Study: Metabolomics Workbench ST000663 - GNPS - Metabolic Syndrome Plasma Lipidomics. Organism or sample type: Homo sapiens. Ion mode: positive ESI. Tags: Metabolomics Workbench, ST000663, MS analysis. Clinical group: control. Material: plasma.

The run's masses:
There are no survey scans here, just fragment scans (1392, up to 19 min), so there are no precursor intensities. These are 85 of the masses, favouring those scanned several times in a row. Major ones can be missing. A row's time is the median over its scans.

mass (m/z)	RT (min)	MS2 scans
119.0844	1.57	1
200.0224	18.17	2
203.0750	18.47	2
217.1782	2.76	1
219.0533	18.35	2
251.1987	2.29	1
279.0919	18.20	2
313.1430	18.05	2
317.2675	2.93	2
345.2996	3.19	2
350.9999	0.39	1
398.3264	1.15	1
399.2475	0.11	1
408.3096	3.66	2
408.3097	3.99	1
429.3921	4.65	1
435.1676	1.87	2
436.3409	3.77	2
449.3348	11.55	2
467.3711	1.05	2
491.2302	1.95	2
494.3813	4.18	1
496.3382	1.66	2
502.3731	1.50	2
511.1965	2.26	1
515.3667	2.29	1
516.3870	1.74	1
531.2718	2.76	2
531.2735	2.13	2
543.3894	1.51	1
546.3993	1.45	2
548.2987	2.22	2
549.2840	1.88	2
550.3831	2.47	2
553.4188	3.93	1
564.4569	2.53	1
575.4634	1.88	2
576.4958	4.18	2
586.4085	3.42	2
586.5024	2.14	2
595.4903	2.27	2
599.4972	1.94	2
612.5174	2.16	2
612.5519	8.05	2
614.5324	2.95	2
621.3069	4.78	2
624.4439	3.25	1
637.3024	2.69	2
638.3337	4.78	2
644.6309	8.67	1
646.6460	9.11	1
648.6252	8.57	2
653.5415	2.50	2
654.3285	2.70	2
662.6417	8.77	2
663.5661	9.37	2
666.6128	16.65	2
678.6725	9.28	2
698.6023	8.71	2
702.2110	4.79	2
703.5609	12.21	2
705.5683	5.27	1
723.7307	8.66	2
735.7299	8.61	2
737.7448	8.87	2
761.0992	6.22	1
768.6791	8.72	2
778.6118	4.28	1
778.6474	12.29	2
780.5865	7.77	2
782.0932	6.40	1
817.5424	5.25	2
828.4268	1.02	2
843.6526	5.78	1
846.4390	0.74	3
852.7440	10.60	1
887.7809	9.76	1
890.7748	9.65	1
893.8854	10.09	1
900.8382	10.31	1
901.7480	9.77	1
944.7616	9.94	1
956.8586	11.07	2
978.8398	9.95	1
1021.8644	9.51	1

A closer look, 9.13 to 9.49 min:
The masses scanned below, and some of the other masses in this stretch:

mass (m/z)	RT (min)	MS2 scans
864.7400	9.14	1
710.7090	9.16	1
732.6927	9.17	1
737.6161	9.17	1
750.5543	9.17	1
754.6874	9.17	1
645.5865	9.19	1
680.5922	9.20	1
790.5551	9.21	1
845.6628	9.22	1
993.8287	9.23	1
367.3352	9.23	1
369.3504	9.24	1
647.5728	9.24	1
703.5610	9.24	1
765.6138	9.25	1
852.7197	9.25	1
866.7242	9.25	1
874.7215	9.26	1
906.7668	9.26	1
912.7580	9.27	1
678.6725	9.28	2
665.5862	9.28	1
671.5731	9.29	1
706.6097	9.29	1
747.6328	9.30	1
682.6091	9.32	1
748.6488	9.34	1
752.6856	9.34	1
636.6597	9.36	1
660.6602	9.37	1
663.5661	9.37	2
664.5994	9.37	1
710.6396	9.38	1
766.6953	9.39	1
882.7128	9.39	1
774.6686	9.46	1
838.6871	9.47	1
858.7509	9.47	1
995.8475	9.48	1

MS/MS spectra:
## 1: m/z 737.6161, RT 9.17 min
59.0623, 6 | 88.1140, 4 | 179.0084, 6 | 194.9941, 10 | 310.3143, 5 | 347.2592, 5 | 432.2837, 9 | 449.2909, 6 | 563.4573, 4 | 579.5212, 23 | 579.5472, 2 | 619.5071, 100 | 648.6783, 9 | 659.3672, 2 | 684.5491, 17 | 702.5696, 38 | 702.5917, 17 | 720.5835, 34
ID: Best ion formula, uncertain: C47H81N2O4+. This ion alone may not settle the call. Estimated probability 0.56.
Annotated peaks:
347.2592: C22H35O3+
563.4573: C37H59N2O2+
619.5071: C42H67O3+

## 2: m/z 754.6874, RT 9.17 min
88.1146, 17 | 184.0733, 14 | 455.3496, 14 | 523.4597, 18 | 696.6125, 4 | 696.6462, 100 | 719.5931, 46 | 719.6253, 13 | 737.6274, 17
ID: Best ion formula, uncertain: C46H92NO6+. Estimated probability 0.57.
Annotated peaks:
696.6125: C42H82NO6+ (C4H10 lost)
696.6462: C43H86NO5+ (C3H6O lost)

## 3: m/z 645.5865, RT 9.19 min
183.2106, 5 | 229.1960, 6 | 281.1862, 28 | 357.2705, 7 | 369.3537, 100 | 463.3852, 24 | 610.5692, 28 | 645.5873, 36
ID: Best ion formula, uncertain: C39H82O4P+. A better scan would help confirm this.

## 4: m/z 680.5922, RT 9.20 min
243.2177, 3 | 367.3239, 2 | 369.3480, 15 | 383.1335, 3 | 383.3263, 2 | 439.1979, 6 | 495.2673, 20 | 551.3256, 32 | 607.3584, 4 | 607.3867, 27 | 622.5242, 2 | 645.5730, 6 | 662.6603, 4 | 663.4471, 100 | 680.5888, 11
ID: Ion formula C45H78NO3+; adduct and structure open. A better scan would help confirm this. Some main peaks are unassigned, so the spectrum may be mixed.

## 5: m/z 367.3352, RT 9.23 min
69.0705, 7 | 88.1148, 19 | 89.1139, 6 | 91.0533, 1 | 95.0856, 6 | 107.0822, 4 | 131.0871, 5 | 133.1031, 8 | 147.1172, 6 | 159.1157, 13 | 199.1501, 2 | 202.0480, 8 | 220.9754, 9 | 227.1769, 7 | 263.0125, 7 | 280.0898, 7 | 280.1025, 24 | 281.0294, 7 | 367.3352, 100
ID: Best ion formula, uncertain: C27H43+. A better scan would help confirm this.

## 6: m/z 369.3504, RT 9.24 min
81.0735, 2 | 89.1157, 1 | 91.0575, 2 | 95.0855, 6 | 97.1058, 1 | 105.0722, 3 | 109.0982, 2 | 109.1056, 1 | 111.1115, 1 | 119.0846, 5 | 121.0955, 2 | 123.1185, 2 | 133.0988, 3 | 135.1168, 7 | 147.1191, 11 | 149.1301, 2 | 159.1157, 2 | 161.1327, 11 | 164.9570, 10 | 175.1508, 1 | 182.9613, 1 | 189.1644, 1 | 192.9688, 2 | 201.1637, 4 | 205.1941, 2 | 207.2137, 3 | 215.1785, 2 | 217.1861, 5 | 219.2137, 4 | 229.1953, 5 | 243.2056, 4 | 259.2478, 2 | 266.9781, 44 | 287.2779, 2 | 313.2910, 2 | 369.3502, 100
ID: Ion formula C27H45+; adduct and structure open. A better scan would help confirm this.

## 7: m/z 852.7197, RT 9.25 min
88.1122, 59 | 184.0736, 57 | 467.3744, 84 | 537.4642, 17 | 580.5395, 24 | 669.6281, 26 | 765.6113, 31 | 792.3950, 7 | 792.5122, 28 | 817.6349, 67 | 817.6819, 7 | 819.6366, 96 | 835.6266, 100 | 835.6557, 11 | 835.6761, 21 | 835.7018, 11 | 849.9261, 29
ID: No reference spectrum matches. Formula: undetermined. Mass differences fit NH3 to 835.7018. Low-mass fragments fit 88.1122 C5H14N+.

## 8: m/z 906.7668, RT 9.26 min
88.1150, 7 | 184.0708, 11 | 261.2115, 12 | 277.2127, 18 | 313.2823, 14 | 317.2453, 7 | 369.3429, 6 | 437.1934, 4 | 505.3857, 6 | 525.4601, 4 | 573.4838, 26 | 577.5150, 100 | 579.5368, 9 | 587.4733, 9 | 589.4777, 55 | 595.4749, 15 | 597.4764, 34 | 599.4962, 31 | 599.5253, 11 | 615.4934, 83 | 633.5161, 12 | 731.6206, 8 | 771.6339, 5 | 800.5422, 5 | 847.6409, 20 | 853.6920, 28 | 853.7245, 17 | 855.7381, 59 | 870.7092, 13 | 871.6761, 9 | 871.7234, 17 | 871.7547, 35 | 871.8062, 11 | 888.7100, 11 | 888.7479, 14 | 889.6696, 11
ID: Ion formula C55H104NO8+; adduct and structure open. A better scan would help confirm this.

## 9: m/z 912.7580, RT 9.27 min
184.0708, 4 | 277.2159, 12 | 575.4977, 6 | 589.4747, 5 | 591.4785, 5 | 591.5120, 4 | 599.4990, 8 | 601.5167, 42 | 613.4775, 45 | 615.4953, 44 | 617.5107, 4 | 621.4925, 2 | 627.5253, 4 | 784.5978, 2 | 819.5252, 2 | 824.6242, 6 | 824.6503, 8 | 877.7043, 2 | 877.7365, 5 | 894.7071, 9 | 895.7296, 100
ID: Ion formula C57H102NO7+; adduct and structure open.

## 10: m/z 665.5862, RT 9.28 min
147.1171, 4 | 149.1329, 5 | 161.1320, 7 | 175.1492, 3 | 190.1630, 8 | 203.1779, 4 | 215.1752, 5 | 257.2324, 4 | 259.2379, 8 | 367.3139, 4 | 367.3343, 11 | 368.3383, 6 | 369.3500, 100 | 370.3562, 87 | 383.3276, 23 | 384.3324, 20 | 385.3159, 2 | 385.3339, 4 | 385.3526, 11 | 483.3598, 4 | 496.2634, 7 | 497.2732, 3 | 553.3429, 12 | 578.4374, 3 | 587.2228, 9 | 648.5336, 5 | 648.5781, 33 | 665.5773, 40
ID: Best ion formula, uncertain: C45H77O3+. A better scan would help confirm this.

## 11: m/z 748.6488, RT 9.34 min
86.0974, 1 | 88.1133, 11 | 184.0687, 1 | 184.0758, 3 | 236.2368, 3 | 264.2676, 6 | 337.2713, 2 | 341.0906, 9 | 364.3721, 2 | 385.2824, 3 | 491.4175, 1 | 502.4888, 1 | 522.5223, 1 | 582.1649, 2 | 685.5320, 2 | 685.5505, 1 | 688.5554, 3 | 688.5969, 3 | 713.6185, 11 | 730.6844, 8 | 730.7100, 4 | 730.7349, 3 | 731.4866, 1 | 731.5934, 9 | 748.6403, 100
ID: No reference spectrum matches. Formula: undetermined. Mass differences fit H2O + NH3 to 713.6185. Low-mass fragments fit 86.0974 C5H12N+.

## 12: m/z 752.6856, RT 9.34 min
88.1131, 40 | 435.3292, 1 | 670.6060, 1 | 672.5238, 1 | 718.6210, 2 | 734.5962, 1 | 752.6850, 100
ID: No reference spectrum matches. Tentative formulas, best first: C50H90NO3+ 0.50. Low-mass fragments fit 88.1131 C5H14N+.

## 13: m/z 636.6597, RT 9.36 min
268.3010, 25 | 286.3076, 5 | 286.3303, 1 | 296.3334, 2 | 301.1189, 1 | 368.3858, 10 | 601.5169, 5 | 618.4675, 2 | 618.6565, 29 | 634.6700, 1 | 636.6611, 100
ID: C42H86NO2+; most likely C42H85NO2 as [M+H]+. No structure assigned. A better scan would help confirm this. Estimated probability 0.82.
Candidates for C42H85NO2 [M+H]+, with the chance of each:
N-[(2S,3R)-3-hydroxyoctadecan-2-yl]tetracosanamide, CCCCCCCCCCCCCCCCCCCCCCCC(=O)NC(C)C(O)CCCCCCCCCCCCCCC: 17%
N-(1-hydroxyoctadecan-2-yl)tetracosanamide, CCCCCCCCCCCCCCCCCCCCCCCC(=O)NC(CO)CCCCCCCCCCCCCCCC: 6%
something else: 77%
Annotated peaks:
268.3010: C18H38N+
618.6565: C42H84NO+ (H2O lost)
636.6611: C42H86NO2+ precursor

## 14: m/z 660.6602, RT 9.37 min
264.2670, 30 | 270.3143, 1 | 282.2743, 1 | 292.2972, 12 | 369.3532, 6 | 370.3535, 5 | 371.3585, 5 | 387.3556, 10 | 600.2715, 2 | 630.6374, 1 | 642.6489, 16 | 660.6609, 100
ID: Ion formula C44H86NO2+; adduct and structure open.

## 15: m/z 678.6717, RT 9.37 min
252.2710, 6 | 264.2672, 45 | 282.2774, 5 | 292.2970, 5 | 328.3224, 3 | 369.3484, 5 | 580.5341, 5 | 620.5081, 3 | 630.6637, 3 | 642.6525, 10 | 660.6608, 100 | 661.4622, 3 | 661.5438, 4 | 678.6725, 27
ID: Level 3: Cer 18:1;O2/26:0 | C44H87NO3 | [M+H]+.
Annotated peaks:
264.2672: C18H34N+
282.2774: C18H36NO+
642.6525: C44H84NO+ (2 H2O lost)
678.6725: C44H88NO3+ precursor

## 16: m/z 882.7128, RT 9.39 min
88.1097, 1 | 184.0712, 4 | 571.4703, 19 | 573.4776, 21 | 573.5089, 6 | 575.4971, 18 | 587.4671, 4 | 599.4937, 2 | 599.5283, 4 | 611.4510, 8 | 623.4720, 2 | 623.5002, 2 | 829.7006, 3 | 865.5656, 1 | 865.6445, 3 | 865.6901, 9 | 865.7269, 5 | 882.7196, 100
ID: Best ion formula, uncertain: C55H96NO7+. A better scan would help confirm this. Estimated probability 0.73.
Annotated peaks:
571.4703: C37H63O4+
573.4776: C36H63NO4+•
573.5089: C34H69O6+
587.4671: C37H63O5+
611.4510: C38H61NO5+•
623.5002: C41H67O4+
865.6901: C55H93O7+ (NH3 lost)
882.7196: C55H96NO7+ precursor

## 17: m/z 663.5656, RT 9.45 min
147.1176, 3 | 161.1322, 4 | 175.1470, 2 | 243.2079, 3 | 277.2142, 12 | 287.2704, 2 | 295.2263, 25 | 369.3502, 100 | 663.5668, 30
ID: C45H75O3+; most likely C45H74O3 as [M+H]+. No structure assigned. Estimated probability 1.00. Class: Steroids and steroid derivatives.
Candidates for C45H74O3 [M+H]+, with the chance of each:
CCCCCc1oc(CCCCCCC(=O)OC2CCC3(C)C(=CCC4C3CCC3(C)C(C(C)CCCC(C)C)CCC43)C2)c(C)c1C: 14%
something else: 86%
Annotated peaks:
161.1322: C12H17+
295.2263: C18H31O3+
369.3502: C27H45+
663.5668: C45H75O3+ precursor

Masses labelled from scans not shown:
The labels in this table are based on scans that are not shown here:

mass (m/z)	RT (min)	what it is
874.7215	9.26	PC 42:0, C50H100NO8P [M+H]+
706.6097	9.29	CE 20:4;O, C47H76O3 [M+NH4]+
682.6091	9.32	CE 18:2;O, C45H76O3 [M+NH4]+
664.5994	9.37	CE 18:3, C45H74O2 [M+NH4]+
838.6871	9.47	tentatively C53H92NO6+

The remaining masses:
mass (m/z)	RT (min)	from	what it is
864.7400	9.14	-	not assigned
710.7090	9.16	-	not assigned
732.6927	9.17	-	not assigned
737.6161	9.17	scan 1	tentatively C47H81N2O4+
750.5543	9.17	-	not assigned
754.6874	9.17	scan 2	tentatively C46H92NO6+
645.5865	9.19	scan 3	tentatively C39H82O4P+
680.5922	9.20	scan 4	probably C45H78NO3+ (the spectrum may be mixed)
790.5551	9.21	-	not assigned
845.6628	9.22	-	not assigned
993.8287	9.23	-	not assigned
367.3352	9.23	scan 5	tentatively C27H43+
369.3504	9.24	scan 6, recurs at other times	probably C27H45+ (perhaps background, or a peak's tail)
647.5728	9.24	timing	probably [M+H-H2O]+ of the molecule that gives 682.6091 (CE 18:2;O)
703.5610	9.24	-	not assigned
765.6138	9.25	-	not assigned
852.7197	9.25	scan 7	not assigned
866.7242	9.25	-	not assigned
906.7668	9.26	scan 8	probably C55H104NO8+
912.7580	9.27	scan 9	probably C57H102NO7+
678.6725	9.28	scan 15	Cer 18:1;O2/26:0, C44H87NO3 [M+H]+
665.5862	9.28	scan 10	tentatively C45H77O3+
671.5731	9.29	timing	probably [M+H-H2O]+ of the molecule that gives 706.6097 (CE 20:4;O)
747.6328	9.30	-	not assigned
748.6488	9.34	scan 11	not assigned
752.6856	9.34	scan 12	not assigned
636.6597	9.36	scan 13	probably C42H85NO2 [M+H]+
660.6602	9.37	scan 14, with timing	probably [M+H-H2O]+ of the molecule that gives 678.6725 (Cer 18:1;O2/26:0)
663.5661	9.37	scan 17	probably C45H74O3 [M+H]+
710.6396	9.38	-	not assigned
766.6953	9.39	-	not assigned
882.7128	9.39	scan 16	tentatively C55H96NO7+
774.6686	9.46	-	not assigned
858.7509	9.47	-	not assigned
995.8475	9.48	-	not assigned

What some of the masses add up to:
- At 9.28 min, 2 masses probably come from one molecule, Cer 18:1;O2/26:0 (C44H87NO3): 678.6725 [M+H]+ and 660.6602 [M+H-H2O]+.
- At 9.29 min, 2 masses probably come from one molecule, CE 20:4;O (C47H76O3): 706.6097 [M+NH4]+ and 671.5731 [M+H-H2O]+.
- At 9.32 min, 2 masses probably come from one molecule, CE 18:2;O (C45H76O3): 682.6091 [M+NH4]+ and 647.5728 [M+H-H2O]+.